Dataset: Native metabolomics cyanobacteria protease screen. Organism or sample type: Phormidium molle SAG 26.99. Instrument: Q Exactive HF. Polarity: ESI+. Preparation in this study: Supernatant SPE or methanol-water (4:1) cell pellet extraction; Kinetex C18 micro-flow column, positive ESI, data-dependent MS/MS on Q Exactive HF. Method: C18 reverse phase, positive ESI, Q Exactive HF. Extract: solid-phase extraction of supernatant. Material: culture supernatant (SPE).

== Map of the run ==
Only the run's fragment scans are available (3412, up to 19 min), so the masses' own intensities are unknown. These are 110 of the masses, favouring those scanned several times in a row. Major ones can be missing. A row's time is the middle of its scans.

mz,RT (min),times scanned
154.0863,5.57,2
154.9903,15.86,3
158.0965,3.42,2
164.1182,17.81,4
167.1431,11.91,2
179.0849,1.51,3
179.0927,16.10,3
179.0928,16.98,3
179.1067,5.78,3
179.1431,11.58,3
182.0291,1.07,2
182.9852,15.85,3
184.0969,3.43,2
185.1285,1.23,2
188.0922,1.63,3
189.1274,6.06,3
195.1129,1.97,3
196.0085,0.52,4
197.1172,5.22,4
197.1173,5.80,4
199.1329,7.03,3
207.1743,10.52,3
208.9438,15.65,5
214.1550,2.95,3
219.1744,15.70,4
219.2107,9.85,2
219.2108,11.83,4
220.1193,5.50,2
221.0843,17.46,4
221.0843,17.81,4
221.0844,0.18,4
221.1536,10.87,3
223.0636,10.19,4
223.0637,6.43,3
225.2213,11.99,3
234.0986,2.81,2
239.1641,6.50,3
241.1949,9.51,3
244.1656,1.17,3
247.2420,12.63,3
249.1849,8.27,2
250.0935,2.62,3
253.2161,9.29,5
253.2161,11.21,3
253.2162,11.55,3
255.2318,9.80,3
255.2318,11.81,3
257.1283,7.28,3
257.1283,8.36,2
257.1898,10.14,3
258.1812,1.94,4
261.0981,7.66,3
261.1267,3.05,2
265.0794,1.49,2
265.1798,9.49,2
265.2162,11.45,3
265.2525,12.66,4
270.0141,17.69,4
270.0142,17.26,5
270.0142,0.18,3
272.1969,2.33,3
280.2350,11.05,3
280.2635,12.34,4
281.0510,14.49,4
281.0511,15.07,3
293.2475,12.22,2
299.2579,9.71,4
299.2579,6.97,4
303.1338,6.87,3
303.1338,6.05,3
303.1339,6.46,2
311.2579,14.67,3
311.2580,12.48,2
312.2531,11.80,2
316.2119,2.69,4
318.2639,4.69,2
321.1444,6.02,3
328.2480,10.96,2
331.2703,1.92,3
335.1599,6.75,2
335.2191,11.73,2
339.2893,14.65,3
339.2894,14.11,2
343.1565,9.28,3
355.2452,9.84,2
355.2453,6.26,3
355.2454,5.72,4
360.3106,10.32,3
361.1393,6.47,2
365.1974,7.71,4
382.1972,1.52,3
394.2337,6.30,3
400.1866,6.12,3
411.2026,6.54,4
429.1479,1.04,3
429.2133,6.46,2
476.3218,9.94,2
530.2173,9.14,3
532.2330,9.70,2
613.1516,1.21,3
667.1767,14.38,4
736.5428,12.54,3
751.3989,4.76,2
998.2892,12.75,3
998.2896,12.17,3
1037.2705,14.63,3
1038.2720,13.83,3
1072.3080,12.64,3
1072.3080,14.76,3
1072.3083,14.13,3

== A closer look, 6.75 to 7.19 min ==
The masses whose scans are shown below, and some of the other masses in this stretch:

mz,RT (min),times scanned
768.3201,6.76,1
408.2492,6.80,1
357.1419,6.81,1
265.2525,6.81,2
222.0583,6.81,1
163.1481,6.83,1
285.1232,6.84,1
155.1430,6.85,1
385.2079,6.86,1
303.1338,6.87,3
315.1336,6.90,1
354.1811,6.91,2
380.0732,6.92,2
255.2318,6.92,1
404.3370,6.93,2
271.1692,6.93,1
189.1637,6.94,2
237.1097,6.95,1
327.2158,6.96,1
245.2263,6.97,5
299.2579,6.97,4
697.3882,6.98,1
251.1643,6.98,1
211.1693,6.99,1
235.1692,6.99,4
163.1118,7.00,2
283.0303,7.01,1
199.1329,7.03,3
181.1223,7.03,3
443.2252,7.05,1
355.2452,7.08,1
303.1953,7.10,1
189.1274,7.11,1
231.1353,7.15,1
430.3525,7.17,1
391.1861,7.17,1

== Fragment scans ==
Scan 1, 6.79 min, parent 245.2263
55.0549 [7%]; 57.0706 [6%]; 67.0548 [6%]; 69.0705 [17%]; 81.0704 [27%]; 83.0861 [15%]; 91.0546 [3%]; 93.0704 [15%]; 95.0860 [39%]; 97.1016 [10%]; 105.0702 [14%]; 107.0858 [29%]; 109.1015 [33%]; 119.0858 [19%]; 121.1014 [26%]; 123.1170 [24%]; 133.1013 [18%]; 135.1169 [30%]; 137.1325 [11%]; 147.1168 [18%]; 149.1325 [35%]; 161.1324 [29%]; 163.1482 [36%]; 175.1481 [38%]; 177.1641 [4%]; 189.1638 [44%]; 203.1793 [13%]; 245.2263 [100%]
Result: Ion formula C18H29+; adduct and structure open.
Fragment ions:
m/z 55.0549 C4H7+
m/z 57.0706 C4H9+
m/z 67.0548 C5H7+
m/z 69.0705 C5H9+
m/z 81.0704 C6H9+
m/z 83.0861 C6H11+
m/z 91.0546 C7H7+
m/z 93.0704 C7H9+
m/z 95.0860 C7H11+
m/z 97.1016 C7H13+
m/z 105.0702 C8H9+
m/z 107.0858 C8H11+
m/z 109.1015 C8H13+
m/z 119.0858 C9H11+
m/z 121.1014 C9H13+
m/z 123.1170 C9H15+
m/z 133.1013 C10H13+
m/z 135.1169 C10H15+
m/z 137.1325 C10H17+
m/z 147.1168 C11H15+ loss of C7H14
m/z 149.1325 C11H17+ loss of C7H12
m/z 161.1324 C12H17+ loss of C6H12
m/z 163.1482 C12H19+ loss of C6H10
m/z 175.1481 C13H19+ loss of C5H10
m/z 177.1641 C13H21+ loss of C5H8
m/z 189.1638 C14H21+ loss of C4H8
m/z 203.1793 C15H23+ loss of C3H6
m/z 245.2263 C18H29+ precursor

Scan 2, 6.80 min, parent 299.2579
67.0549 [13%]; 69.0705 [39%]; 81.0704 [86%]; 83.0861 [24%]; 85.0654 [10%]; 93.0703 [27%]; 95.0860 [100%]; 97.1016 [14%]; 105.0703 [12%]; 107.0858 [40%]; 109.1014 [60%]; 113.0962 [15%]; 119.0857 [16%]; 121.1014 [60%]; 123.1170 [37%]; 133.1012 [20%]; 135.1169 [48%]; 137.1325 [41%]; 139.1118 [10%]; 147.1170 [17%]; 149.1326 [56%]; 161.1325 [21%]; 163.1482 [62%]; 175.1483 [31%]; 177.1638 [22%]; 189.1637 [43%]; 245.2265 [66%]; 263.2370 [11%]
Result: C18H35O3+; most likely C18H34O3 as [M+H]+. No structure assigned.
Structure candidates for C18H34O3 [M+H]+, most likely first:
FA 18:1+1O, CCCCCCCCC1OC1CCCCCCCC(=O)O 0.30
10-Oxooctadecanoic acid, CCCCCCCCC(=O)CCCCCCCCC(=O)O 0.05
12-Oxooctadecanoic acid, CCCCCCC(=O)CCCCCCCCCCC(=O)O 0.04
something else 0.61
Fragment ions:
m/z 67.0549 C5H7+
m/z 69.0705 C5H9+
m/z 81.0704 C6H9+
m/z 83.0861 C6H11+
m/z 85.0654 C5H9O+
m/z 93.0703 C7H9+
m/z 95.0860 C7H11+
m/z 97.1016 C7H13+
m/z 105.0703 C8H9+
m/z 107.0858 C8H11+
m/z 109.1014 C8H13+
m/z 113.0962 C7H13O+
m/z 119.0857 C9H11+
m/z 121.1014 C9H13+
m/z 123.1170 C9H15+
m/z 133.1012 C10H13+
m/z 135.1169 C10H15+
m/z 137.1325 C10H17+
m/z 139.1118 C9H15O+
m/z 147.1170 C11H15+
m/z 149.1326 C11H17+
m/z 161.1325 C12H17+
m/z 163.1482 C12H19+
m/z 245.2265 C18H29+ loss of 3 H2O
m/z 263.2370 C18H31O+ loss of 2 H2O

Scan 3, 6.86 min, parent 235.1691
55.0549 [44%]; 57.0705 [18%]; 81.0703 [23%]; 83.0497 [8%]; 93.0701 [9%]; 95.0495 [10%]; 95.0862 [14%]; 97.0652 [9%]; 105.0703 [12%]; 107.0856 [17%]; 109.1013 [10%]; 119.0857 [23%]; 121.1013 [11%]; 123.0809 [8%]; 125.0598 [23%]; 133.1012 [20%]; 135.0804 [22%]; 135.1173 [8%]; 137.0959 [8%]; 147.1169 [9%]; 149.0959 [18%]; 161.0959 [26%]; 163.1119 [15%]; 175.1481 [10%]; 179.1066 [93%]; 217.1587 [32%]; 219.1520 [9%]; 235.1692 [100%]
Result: Ion formula C15H23O2+; adduct and structure open.
Fragment ions:
m/z 55.0549 C4H7+
m/z 57.0705 C4H9+
m/z 81.0703 C6H9+
m/z 83.0497 C5H7O+
m/z 93.0701 C7H9+
m/z 95.0495 C6H7O+
m/z 95.0862 C7H11+
m/z 97.0652 C6H9O+
m/z 105.0703 C8H9+
m/z 107.0856 C8H11+
m/z 109.1013 C8H13+
m/z 119.0857 C9H11+
m/z 121.1013 C9H13+
m/z 123.0809 C8H11O+
m/z 125.0598 C7H9O2+
m/z 133.1012 C10H13+
m/z 135.0804 C9H11O+
m/z 135.1173 C10H15+
m/z 137.0959 C9H13O+ loss of C6H10O
m/z 147.1169 C11H15+ loss of C4H8O2
m/z 149.0959 C10H13O+ loss of C5H10O
m/z 161.0959 C11H13O+ loss of C4H10O
m/z 163.1119 C11H15O+ loss of C4H8O
m/z 175.1481 C13H19+ loss of C2H4O2
m/z 179.1066 C11H15O2+ loss of C4H8
m/z 217.1587 C15H21O+ loss of H2O
m/z 235.1692 C15H23O2+ precursor

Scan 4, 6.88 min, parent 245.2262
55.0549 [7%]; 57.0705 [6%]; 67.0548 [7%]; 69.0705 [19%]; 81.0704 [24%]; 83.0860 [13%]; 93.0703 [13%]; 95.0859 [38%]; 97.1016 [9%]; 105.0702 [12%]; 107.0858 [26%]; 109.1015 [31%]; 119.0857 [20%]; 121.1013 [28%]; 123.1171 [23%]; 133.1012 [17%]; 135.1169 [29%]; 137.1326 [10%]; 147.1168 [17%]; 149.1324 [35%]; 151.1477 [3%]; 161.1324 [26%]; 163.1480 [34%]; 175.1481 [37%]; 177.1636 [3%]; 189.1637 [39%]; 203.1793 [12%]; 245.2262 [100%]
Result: Ion formula C18H29+; adduct and structure open.
Fragment ions:
m/z 55.0549 C4H7+
m/z 57.0705 C4H9+
m/z 67.0548 C5H7+
m/z 69.0705 C5H9+
m/z 81.0704 C6H9+
m/z 83.0860 C6H11+
m/z 93.0703 C7H9+
m/z 95.0859 C7H11+
m/z 97.1016 C7H13+
m/z 105.0702 C8H9+
m/z 107.0858 C8H11+
m/z 109.1015 C8H13+
m/z 119.0857 C9H11+
m/z 121.1013 C9H13+
m/z 123.1171 C9H15+
m/z 133.1012 C10H13+
m/z 135.1169 C10H15+
m/z 137.1326 C10H17+
m/z 147.1168 C11H15+ loss of C7H14
m/z 149.1324 C11H17+ loss of C7H12
m/z 151.1477 C11H19+ loss of C7H10
m/z 161.1324 C12H17+ loss of C6H12
m/z 163.1480 C12H19+ loss of C6H10
m/z 175.1481 C13H19+ loss of C5H10
m/z 177.1636 C13H21+ loss of C5H8
m/z 189.1637 C14H21+ loss of C4H8
m/z 203.1793 C15H23+ loss of C3H6
m/z 245.2262 C18H29+ precursor

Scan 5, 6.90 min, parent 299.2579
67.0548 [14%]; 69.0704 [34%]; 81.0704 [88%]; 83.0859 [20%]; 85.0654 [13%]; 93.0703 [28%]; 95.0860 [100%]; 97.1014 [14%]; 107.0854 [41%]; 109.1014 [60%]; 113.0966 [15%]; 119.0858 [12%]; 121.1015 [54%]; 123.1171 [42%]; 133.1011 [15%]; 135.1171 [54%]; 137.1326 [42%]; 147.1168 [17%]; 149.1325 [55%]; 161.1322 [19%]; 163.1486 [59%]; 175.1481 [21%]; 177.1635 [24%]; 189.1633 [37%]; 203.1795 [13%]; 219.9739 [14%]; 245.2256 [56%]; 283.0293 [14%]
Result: Ion formula C18H35O3+; adduct and structure open.
Fragment ions:
m/z 67.0548 C5H7+
m/z 69.0704 C5H9+
m/z 81.0704 C6H9+
m/z 83.0859 C6H11+
m/z 85.0654 C5H9O+
m/z 93.0703 C7H9+
m/z 95.0860 C7H11+
m/z 97.1014 C7H13+
m/z 107.0854 C8H11+
m/z 109.1014 C8H13+
m/z 113.0966 C7H13O+
m/z 119.0858 C9H11+
m/z 121.1015 C9H13+
m/z 123.1171 C9H15+
m/z 133.1011 C10H13+
m/z 135.1171 C10H15+
m/z 137.1326 C10H17+
m/z 147.1168 C11H15+
m/z 149.1325 C11H17+
m/z 161.1322 C12H17+
m/z 163.1486 C12H19+
m/z 203.1795 C15H23+

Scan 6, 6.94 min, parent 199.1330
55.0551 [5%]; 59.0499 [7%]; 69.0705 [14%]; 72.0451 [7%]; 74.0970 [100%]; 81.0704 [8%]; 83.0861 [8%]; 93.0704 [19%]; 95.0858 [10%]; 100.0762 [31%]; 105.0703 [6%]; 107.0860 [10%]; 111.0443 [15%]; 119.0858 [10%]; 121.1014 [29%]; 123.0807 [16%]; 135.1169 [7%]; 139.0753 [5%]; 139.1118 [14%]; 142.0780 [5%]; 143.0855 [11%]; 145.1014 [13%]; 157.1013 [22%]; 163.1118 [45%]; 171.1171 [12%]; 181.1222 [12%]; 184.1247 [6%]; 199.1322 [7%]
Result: C11H19O3+; most likely C11H18O3 as [M+H]+. No structure assigned.
Fragment ions:
m/z 55.0551 C4H7+
m/z 59.0499 C3H7O+
m/z 69.0705 C5H9+
m/z 81.0704 C6H9+
m/z 83.0861 C6H11+
m/z 93.0704 C7H9+
m/z 95.0858 C7H11+
m/z 105.0703 C8H9+
m/z 107.0860 C8H11+ loss of C3H8O3
m/z 111.0443 C6H7O2+ loss of C5H12O
m/z 119.0858 C9H11+
m/z 121.1014 C9H13+ loss of C2H6O3
m/z 123.0807 C8H11O+ loss of C3H8O2
m/z 135.1169 C10H15+ loss of CH2O2 + H2O
m/z 139.0753 C8H11O2+ loss of C3H8O
m/z 139.1118 C9H15O+ loss of C2H4O2
m/z 145.1014 C11H13+ loss of 3 H2O
m/z 163.1118 C11H15O+ loss of 2 H2O
m/z 181.1222 C11H17O2+ loss of H2O
m/z 199.1322 C11H19O3+ precursor

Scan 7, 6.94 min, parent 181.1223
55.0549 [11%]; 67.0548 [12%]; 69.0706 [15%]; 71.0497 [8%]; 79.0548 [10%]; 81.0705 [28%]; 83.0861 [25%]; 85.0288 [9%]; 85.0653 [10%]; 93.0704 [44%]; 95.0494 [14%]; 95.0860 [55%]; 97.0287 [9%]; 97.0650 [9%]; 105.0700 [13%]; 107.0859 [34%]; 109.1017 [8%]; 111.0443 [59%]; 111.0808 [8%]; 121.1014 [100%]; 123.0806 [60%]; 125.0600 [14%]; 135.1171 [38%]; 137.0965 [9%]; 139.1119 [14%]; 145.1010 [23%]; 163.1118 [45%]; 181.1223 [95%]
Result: Ion formula C11H17O2+; adduct and structure open.
Fragment ions:
m/z 55.0549 C4H7+
m/z 67.0548 C5H7+
m/z 69.0706 C5H9+
m/z 71.0497 C4H7O+
m/z 79.0548 C6H7+
m/z 81.0705 C6H9+
m/z 83.0861 C6H11+ loss of C5H6O2
m/z 85.0288 C4H5O2+ loss of C7H12
m/z 85.0653 C5H9O+ loss of C6H8O
m/z 93.0704 C7H9+ loss of C4H8O2
m/z 95.0494 C6H7O+ loss of C5H10O
m/z 95.0860 C7H11+ loss of C4H6O2
m/z 97.0287 C5H5O2+ loss of C6H12
m/z 97.0650 C6H9O+ loss of C5H8O
m/z 105.0700 C8H9+ loss of C3H8O2
m/z 107.0859 C8H11+ loss of C3H6O2
m/z 109.1017 C8H13+ loss of C3H4O2
m/z 111.0443 C6H7O2+ loss of C5H10
m/z 111.0808 C7H11O+ loss of C4H6O
m/z 121.1014 C9H13+ loss of C2H4O2
m/z 123.0806 C8H11O+ loss of C3H6O
m/z 125.0600 C7H9O2+ loss of C4H8
m/z 135.1171 C10H15+ loss of CH2O2
m/z 137.0965 C9H13O+ loss of C2H4O
m/z 139.1119 C9H15O+ loss of C2H2O
m/z 145.1010 C11H13+ loss of 2 H2O
m/z 163.1118 C11H15O+ loss of H2O
m/z 181.1223 C11H17O2+ precursor

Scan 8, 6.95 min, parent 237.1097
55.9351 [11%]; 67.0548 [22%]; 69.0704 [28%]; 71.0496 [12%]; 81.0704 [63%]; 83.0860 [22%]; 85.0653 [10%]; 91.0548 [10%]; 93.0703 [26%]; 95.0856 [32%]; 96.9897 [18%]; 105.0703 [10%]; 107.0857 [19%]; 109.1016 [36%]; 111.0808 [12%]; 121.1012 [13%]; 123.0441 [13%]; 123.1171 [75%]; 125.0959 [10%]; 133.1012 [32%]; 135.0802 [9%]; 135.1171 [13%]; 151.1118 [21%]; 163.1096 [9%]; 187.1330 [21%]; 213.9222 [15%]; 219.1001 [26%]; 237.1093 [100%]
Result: Precursor loses H2O to 219.1001, C2H2O3 to 163.1096. By mass alone: 151.1118 C10H15O+, 135.1171 C10H15+, 123.1171 C9H15+, 121.1012 C9H13+, 111.0808 C7H11O+, 109.1016 C8H13+, 107.0857 C8H11+, 95.0856 C7H11+, 93.0703 C7H9+, 85.0653 C5H9O+, 83.0860 C6H11+, 81.0704 C6H9+, 71.0496 C4H7O+, 69.0704 C5H9+, 67.0548 C5H7+. Formula candidates: C11H18NaO4+ 0.26.

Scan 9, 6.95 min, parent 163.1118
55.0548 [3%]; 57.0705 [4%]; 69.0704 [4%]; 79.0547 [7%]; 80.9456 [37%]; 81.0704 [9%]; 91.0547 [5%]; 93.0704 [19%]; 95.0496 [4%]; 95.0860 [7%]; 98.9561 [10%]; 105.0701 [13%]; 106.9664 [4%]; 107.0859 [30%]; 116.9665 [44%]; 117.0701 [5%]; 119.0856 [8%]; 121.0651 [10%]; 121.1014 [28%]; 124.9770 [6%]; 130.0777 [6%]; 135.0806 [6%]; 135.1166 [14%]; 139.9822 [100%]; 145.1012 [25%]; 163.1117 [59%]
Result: Comes out with scan 6, and together they fit one molecule, C11H18O3, as [M+H]+ there and [M+H-2H2O]+ here. That would make the ion C11H15O+.

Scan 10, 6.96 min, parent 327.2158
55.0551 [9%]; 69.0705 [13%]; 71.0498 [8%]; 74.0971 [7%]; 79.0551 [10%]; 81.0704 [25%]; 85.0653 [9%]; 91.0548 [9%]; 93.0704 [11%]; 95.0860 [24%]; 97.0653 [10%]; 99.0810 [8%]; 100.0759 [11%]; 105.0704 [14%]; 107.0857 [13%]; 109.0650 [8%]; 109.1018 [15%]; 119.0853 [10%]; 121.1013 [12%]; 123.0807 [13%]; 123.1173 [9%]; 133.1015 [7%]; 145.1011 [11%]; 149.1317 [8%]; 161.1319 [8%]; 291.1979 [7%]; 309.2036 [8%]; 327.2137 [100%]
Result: By mass alone: 145.1011 C11H13+, 133.1015 C10H13+, 123.1173 C9H15+, 123.0807 C8H11O+, 121.1013 C9H13+, 109.1018 C8H13+, 109.0650 C7H9O+, 107.0857 C8H11+, 105.0704 C8H9+, 100.0759 C5H10NO+, 99.0810 C6H11O+, 97.0653 C6H9O+, 95.0860 C7H11+, 93.0704 C7H9+, 91.0548 C7H7+, 85.0653 C5H9O+, 81.0704 C6H9+, 74.0971 C4H12N+, 69.0705 C5H9+. Possible markers: 91.0548 (benzyl or tropylium).

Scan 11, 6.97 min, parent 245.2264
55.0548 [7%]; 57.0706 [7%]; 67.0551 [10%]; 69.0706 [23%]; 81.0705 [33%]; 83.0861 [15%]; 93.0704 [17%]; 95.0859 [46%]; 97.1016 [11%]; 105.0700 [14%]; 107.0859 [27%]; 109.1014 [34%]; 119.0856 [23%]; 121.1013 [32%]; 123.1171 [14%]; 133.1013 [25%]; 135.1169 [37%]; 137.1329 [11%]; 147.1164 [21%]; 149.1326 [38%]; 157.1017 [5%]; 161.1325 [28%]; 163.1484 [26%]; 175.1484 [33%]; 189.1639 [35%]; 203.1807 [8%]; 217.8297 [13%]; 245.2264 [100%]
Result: Ion formula C18H29+; adduct and structure open.
Structure candidates for C18H30O [M+H-H2O]+, most likely first:
octadeca-7,9,12,15-tetraen-6-ol, CCC=CCC=CCC=CC=CC(O)CCCCC 0.44
octadeca-3,6,10,12-tetraen-9-ol, CCC=CCC=CCC(O)C=CC=CCCCCC 0.06
octadeca-4,6,9,12-tetraen-3-ol, CCCCCC=CCC=CCC=CC=CC(O)CC 0.04
something else 0.46
Fragment ions:
m/z 55.0548 C4H7+
m/z 57.0706 C4H9+
m/z 67.0551 C5H7+
m/z 69.0706 C5H9+
m/z 81.0705 C6H9+
m/z 83.0861 C6H11+
m/z 93.0704 C7H9+
m/z 95.0859 C7H11+
m/z 97.1016 C7H13+
m/z 105.0700 C8H9+
m/z 107.0859 C8H11+
m/z 109.1014 C8H13+
m/z 119.0856 C9H11+
m/z 121.1013 C9H13+
m/z 123.1171 C9H15+
m/z 133.1013 C10H13+
m/z 135.1169 C10H15+
m/z 137.1329 C10H17+
m/z 147.1164 C11H15+ loss of C7H14
m/z 149.1326 C11H17+ loss of C7H12
m/z 161.1325 C12H17+ loss of C6H12
m/z 163.1484 C12H19+ loss of C6H10
m/z 175.1484 C13H19+ loss of C5H10
m/z 189.1639 C14H21+ loss of C4H8
m/z 203.1807 C15H23+ loss of C3H6
m/z 245.2264 C18H29+ precursor

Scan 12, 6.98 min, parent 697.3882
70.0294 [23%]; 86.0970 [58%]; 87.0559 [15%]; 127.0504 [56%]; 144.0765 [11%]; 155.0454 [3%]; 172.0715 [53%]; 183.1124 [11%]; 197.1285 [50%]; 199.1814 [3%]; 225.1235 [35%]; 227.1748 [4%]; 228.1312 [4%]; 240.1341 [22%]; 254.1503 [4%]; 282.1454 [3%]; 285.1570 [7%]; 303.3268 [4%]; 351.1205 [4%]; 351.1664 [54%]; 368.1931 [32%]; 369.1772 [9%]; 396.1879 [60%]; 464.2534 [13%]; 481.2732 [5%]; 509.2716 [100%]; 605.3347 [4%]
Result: By mass alone: 127.0504 C5H7N2O2+, 87.0559 C3H7N2O+, 86.0970 C5H12N+. Possible markers: 86.0970 (leucine or isoleucine immonium).

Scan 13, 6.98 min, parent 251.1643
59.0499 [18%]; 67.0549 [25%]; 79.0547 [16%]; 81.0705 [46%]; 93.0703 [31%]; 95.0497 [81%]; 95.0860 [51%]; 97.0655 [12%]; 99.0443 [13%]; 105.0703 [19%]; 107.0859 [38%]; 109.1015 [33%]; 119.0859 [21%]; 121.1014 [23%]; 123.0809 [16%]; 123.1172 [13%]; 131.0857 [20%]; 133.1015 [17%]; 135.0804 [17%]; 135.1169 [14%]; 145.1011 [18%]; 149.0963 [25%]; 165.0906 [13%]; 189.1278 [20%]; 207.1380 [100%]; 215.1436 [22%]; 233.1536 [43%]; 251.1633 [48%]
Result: C15H23O3+; most likely C15H22O3 as [M+H]+. No structure assigned.
Fragment ions:
m/z 59.0499 C3H7O+
m/z 67.0549 C5H7+
m/z 79.0547 C6H7+
m/z 81.0705 C6H9+
m/z 93.0703 C7H9+
m/z 95.0497 C6H7O+
m/z 95.0860 C7H11+
m/z 97.0655 C6H9O+
m/z 99.0443 C5H7O2+
m/z 105.0703 C8H9+
m/z 107.0859 C8H11+
m/z 109.1015 C8H13+
m/z 119.0859 C9H11+
m/z 121.1014 C9H13+
m/z 123.0809 C8H11O+
m/z 123.1172 C9H15+
m/z 131.0857 C10H11+
m/z 133.1015 C10H13+
m/z 135.0804 C9H11O+
m/z 135.1169 C10H15+
m/z 145.1011 C11H13+
m/z 149.0963 C10H13O+
m/z 165.0906 C10H13O2+ loss of C5H10O
m/z 189.1278 C13H17O+ loss of C2H6O2
m/z 207.1380 C13H19O2+ loss of C2H4O
m/z 215.1436 C15H19O+ loss of 2 H2O
m/z 233.1536 C15H21O2+ loss of H2O
m/z 251.1633 C15H23O3+ precursor

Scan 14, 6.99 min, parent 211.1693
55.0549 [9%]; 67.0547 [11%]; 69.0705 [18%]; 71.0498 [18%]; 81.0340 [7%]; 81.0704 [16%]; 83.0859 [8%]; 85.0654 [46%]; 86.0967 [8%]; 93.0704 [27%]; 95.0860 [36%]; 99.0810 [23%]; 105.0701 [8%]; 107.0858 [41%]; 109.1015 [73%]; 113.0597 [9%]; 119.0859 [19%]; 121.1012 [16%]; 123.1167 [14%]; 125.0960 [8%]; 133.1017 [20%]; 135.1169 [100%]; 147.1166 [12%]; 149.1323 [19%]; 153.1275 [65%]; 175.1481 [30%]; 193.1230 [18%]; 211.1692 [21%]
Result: C13H23O2+; most likely C13H22O2 as [M+H]+. No structure assigned.
Fragment ions:
m/z 55.0549 C4H7+
m/z 67.0547 C5H7+
m/z 69.0705 C5H9+
m/z 71.0498 C4H7O+
m/z 81.0340 C5H5O+
m/z 81.0704 C6H9+
m/z 83.0859 C6H11+
m/z 85.0654 C5H9O+
m/z 93.0704 C7H9+
m/z 95.0860 C7H11+
m/z 99.0810 C6H11O+
m/z 105.0701 C8H9+
m/z 107.0858 C8H11+
m/z 109.1015 C8H13+
m/z 113.0597 C6H9O2+ loss of C7H14
m/z 121.1012 C9H13+ loss of C4H10O2
m/z 123.1167 C9H15+ loss of C4H8O2
m/z 125.0960 C8H13O+ loss of C5H10O
m/z 133.1017 C10H13+
m/z 135.1169 C10H15+ loss of C3H8O2
m/z 147.1166 C11H15+
m/z 149.1323 C11H17+ loss of C2H6O2
m/z 153.1275 C10H17O+ loss of C3H6O
m/z 175.1481 C13H19+ loss of 2 H2O
m/z 211.1692 C13H23O2+ precursor

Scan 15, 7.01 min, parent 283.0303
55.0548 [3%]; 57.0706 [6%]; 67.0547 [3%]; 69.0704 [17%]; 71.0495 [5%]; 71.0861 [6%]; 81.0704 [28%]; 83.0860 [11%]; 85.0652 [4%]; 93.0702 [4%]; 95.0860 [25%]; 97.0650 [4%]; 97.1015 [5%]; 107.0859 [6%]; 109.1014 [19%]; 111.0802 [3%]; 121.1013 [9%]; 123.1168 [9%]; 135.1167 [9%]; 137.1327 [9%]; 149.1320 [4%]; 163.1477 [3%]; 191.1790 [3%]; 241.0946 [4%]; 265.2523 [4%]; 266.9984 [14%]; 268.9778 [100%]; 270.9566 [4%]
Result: Reads as inorganic or metal-containing ion. A better scan would help confirm this.

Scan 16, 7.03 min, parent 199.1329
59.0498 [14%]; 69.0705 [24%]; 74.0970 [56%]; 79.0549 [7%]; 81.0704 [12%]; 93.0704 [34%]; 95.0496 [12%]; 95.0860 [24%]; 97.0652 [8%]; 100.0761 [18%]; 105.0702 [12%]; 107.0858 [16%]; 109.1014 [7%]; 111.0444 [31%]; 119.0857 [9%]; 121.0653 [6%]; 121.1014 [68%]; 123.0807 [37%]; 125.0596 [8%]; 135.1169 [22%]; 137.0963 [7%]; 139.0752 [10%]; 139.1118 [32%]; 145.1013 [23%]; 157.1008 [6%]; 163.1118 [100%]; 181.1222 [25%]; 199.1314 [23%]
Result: C11H19O3+; most likely C11H18O3 as [M+H]+. No structure assigned.
Fragment ions:
m/z 59.0498 C3H7O+
m/z 69.0705 C5H9+
m/z 79.0549 C6H7+
m/z 81.0704 C6H9+
m/z 93.0704 C7H9+
m/z 95.0496 C6H7O+
m/z 95.0860 C7H11+
m/z 97.0652 C6H9O+
m/z 105.0702 C8H9+
m/z 107.0858 C8H11+ loss of C3H8O3
m/z 109.1014 C8H13+ loss of C3H6O3
m/z 111.0444 C6H7O2+ loss of C5H12O
m/z 119.0857 C9H11+
m/z 121.0653 C8H9O+
m/z 121.1014 C9H13+ loss of C2H6O3
m/z 123.0807 C8H11O+ loss of C3H8O2
m/z 125.0596 C7H9O2+ loss of C4H10O
m/z 135.1169 C10H15+ loss of CH2O2 + H2O
m/z 137.0963 C9H13O+ loss of C2H6O2
m/z 139.0752 C8H11O2+ loss of C3H8O
m/z 139.1118 C9H15O+ loss of C2H4O2
m/z 145.1013 C11H13+ loss of 3 H2O
m/z 163.1118 C11H15O+ loss of 2 H2O
m/z 181.1222 C11H17O2+ loss of H2O
m/z 199.1314 C11H19O3+ precursor

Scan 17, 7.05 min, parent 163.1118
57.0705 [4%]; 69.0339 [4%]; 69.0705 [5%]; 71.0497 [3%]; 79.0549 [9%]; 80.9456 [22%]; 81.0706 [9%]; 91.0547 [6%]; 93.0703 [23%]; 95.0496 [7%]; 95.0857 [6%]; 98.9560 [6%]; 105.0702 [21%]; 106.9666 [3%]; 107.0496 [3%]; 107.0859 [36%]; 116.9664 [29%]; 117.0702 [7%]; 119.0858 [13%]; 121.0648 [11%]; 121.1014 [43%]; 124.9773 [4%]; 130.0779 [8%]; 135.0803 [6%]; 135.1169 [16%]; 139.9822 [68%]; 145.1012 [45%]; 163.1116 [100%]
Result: Elutes with scan 6, and the two masses fit one molecule, C11H18O3, as [M+H]+ there and [M+H-2H2O]+ here. So this ion is probably C11H15O+.
Fragment ions:
m/z 57.0705 C4H9+
m/z 69.0339 C4H5O+ loss of C7H10
m/z 69.0705 C5H9+ loss of C6H6O
m/z 71.0497 C4H7O+ loss of C7H8
m/z 79.0549 C6H7+ loss of C5H8O
m/z 81.0706 C6H9+ loss of C5H6O
m/z 91.0547 C7H7+ loss of C4H8O
m/z 93.0703 C7H9+ loss of C4H6O
m/z 95.0496 C6H7O+ loss of C5H8
m/z 95.0857 C7H11+ loss of C4H4O
m/z 105.0702 C8H9+ loss of C3H6O
m/z 107.0496 C7H7O+ loss of C4H8
m/z 107.0859 C8H11+ loss of C3H4O
m/z 117.0702 C9H9+ loss of C2H6O
m/z 119.0858 C9H11+ loss of C2H4O
m/z 121.0648 C8H9O+ loss of C3H6
m/z 121.1014 C9H13+ loss of C2H2O
m/z 130.0779 C10H10+•
m/z 135.0803 C9H11O+ loss of C2H4
m/z 135.1169 C10H15+ loss of CO
m/z 145.1012 C11H13+ loss of H2O
m/z 163.1116 C11H15O+ precursor

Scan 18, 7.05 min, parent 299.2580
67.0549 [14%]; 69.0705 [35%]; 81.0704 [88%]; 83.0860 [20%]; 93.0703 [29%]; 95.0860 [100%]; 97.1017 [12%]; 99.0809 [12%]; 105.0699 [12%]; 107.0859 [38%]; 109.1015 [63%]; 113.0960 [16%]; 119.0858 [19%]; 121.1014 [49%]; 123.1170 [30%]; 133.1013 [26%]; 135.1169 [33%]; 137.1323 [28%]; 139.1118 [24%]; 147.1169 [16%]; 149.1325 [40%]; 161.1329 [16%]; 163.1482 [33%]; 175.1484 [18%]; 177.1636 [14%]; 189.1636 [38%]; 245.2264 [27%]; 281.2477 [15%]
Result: Tentatively the lipid FA 18:1;O (C18H34O3, [M+H]+).
Fragment ions:
m/z 67.0549 C5H7+
m/z 69.0705 C5H9+
m/z 81.0704 C6H9+
m/z 83.0860 C6H11+
m/z 93.0703 C7H9+
m/z 95.0860 C7H11+
m/z 97.1017 C7H13+
m/z 99.0809 C6H11O+
m/z 105.0699 C8H9+
m/z 107.0859 C8H11+
m/z 109.1015 C8H13+
m/z 113.0960 C7H13O+
m/z 119.0858 C9H11+
m/z 121.1014 C9H13+
m/z 123.1170 C9H15+
m/z 133.1013 C10H13+
m/z 135.1169 C10H15+
m/z 137.1323 C10H17+
m/z 139.1118 C9H15O+
m/z 147.1169 C11H15+
m/z 149.1325 C11H17+
m/z 161.1329 C12H17+
m/z 163.1482 C12H19+
m/z 245.2264 C18H29+ loss of 3 H2O
m/z 281.2477 C18H33O2+ loss of H2O

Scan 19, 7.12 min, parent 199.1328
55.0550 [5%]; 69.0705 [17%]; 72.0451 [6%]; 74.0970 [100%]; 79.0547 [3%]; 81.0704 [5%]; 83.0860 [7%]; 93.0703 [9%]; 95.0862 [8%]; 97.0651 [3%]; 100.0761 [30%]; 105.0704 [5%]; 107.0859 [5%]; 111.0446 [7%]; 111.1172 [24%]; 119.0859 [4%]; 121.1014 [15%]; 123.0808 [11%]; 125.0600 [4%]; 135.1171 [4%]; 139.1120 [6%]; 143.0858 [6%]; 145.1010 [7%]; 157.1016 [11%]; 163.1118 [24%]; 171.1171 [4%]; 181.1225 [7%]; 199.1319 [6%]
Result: C11H19O3+; most likely C11H18O3 as [M+H]+. No structure assigned. Much of the strong signal is not assigned to this ion.

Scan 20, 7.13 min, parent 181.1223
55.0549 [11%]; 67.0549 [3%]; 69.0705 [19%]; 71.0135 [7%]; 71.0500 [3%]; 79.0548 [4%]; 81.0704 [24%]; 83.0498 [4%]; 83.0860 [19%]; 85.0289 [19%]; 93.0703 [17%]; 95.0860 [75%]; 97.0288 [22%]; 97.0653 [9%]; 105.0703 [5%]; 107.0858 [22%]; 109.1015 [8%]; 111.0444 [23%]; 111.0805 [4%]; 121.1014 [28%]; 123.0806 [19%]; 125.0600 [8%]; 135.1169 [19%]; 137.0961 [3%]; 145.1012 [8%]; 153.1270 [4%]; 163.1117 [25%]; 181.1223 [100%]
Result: Ion formula C11H17O2+; adduct and structure open.
Fragment ions:
m/z 55.0549 C4H7+
m/z 67.0549 C5H7+
m/z 69.0705 C5H9+
m/z 71.0135 C3H3O2+
m/z 71.0500 C4H7O+
m/z 79.0548 C6H7+
m/z 81.0704 C6H9+
m/z 83.0498 C5H7O+ loss of C6H10O
m/z 83.0860 C6H11+ loss of C5H6O2
m/z 85.0289 C4H5O2+ loss of C7H12
m/z 93.0703 C7H9+ loss of C4H8O2
m/z 95.0860 C7H11+ loss of C4H6O2
m/z 97.0288 C5H5O2+ loss of C6H12
m/z 97.0653 C6H9O+ loss of C5H8O
m/z 105.0703 C8H9+ loss of C3H8O2
m/z 107.0858 C8H11+ loss of C3H6O2
m/z 109.1015 C8H13+ loss of C3H4O2
m/z 111.0444 C6H7O2+ loss of C5H10
m/z 111.0805 C7H11O+ loss of C4H6O
m/z 121.1014 C9H13+ loss of C2H4O2
m/z 123.0806 C8H11O+ loss of C3H6O
m/z 125.0600 C7H9O2+ loss of C4H8
m/z 135.1169 C10H15+ loss of CH2O2
m/z 137.0961 C9H13O+ loss of C2H4O
m/z 145.1012 C11H13+ loss of 2 H2O
m/z 153.1270 C10H17O+ loss of CO
m/z 163.1117 C11H15O+ loss of H2O
m/z 181.1223 C11H17O2+ precursor

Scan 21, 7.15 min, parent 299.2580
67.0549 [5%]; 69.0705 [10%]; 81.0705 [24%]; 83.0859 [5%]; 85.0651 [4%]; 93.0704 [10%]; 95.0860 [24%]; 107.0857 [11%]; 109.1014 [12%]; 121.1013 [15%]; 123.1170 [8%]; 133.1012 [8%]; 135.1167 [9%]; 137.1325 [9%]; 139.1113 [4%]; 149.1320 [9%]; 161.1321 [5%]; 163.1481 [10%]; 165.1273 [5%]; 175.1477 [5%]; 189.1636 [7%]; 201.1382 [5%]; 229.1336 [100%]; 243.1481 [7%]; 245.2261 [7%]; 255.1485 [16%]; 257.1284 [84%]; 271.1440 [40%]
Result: Ion formula C18H35O3+; adduct and structure open. Much of the strong signal is not assigned to this ion.

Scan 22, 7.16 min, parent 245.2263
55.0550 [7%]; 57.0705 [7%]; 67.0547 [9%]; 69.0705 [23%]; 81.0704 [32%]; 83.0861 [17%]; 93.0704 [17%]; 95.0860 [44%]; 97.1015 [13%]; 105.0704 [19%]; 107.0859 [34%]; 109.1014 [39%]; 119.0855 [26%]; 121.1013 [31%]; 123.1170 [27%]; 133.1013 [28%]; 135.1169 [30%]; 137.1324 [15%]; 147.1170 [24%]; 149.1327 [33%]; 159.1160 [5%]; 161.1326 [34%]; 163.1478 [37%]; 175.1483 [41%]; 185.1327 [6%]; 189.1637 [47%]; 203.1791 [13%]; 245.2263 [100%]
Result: Ion formula C18H29+; adduct and structure open.
Fragment ions:
m/z 55.0550 C4H7+
m/z 57.0705 C4H9+
m/z 67.0547 C5H7+
m/z 69.0705 C5H9+
m/z 81.0704 C6H9+
m/z 83.0861 C6H11+
m/z 93.0704 C7H9+
m/z 95.0860 C7H11+
m/z 97.1015 C7H13+
m/z 105.0704 C8H9+
m/z 107.0859 C8H11+
m/z 109.1014 C8H13+
m/z 119.0855 C9H11+
m/z 121.1013 C9H13+
m/z 123.1170 C9H15+
m/z 133.1013 C10H13+
m/z 135.1169 C10H15+
m/z 137.1324 C10H17+
m/z 147.1170 C11H15+ loss of C7H14
m/z 149.1327 C11H17+ loss of C7H12
m/z 161.1326 C12H17+ loss of C6H12
m/z 163.1478 C12H19+ loss of C6H10
m/z 175.1483 C13H19+ loss of C5H10
m/z 189.1637 C14H21+ loss of C4H8
m/z 203.1791 C15H23+ loss of C3H6
m/z 245.2263 C18H29+ precursor

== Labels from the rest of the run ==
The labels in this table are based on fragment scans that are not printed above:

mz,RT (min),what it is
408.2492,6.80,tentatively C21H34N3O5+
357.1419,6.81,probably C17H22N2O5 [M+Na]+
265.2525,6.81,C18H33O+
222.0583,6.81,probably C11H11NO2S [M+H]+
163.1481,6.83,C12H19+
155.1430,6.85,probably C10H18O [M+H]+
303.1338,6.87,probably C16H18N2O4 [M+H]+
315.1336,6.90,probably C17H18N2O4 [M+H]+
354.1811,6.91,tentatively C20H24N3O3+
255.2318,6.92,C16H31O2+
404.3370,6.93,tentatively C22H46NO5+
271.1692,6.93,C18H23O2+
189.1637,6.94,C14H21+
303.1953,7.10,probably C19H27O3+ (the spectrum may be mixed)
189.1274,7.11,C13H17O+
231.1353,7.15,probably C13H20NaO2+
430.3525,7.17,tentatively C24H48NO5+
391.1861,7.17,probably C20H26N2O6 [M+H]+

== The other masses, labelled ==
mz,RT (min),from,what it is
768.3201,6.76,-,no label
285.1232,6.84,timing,probably [M+H-H2O]+ of the molecule that gives 303.1338 (C16H18N2O4)
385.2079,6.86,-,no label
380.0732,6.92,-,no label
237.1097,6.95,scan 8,no label
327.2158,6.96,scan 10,no label
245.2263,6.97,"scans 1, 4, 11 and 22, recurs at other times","C18H29+ (perhaps background, or a peak's tail)"
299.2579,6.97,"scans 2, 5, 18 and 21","tentatively FA 18:1;O, C18H34O3 [M+H]+"
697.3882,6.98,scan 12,no label
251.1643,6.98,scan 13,probably C15H22O3 [M+H]+
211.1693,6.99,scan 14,probably C13H22O2 [M+H]+
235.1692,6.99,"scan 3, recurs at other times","C15H23O2+ (perhaps background, or a peak's tail)"
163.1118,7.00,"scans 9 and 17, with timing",probably [M+H-2H2O]+ of the molecule that gives 199.1329 (C11H18O3)
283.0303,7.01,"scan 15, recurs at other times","probably an inorganic or metal-containing ion (perhaps background, or a peak's tail)"
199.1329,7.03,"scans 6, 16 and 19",probably C11H18O3 [M+H]+
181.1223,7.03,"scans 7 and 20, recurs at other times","C11H17O2+ (perhaps background, or a peak's tail)"
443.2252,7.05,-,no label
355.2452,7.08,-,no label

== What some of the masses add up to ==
- At 6.87 min, 2 masses probably come from one molecule, C16H18N2O4: 303.1338 [M+H]+ and 285.1232 [M+H-H2O]+.
- At 7.03 min, 2 masses probably come from one molecule, C11H18O3: 199.1329 [M+H]+ and 163.1118 [M+H-2H2O]+.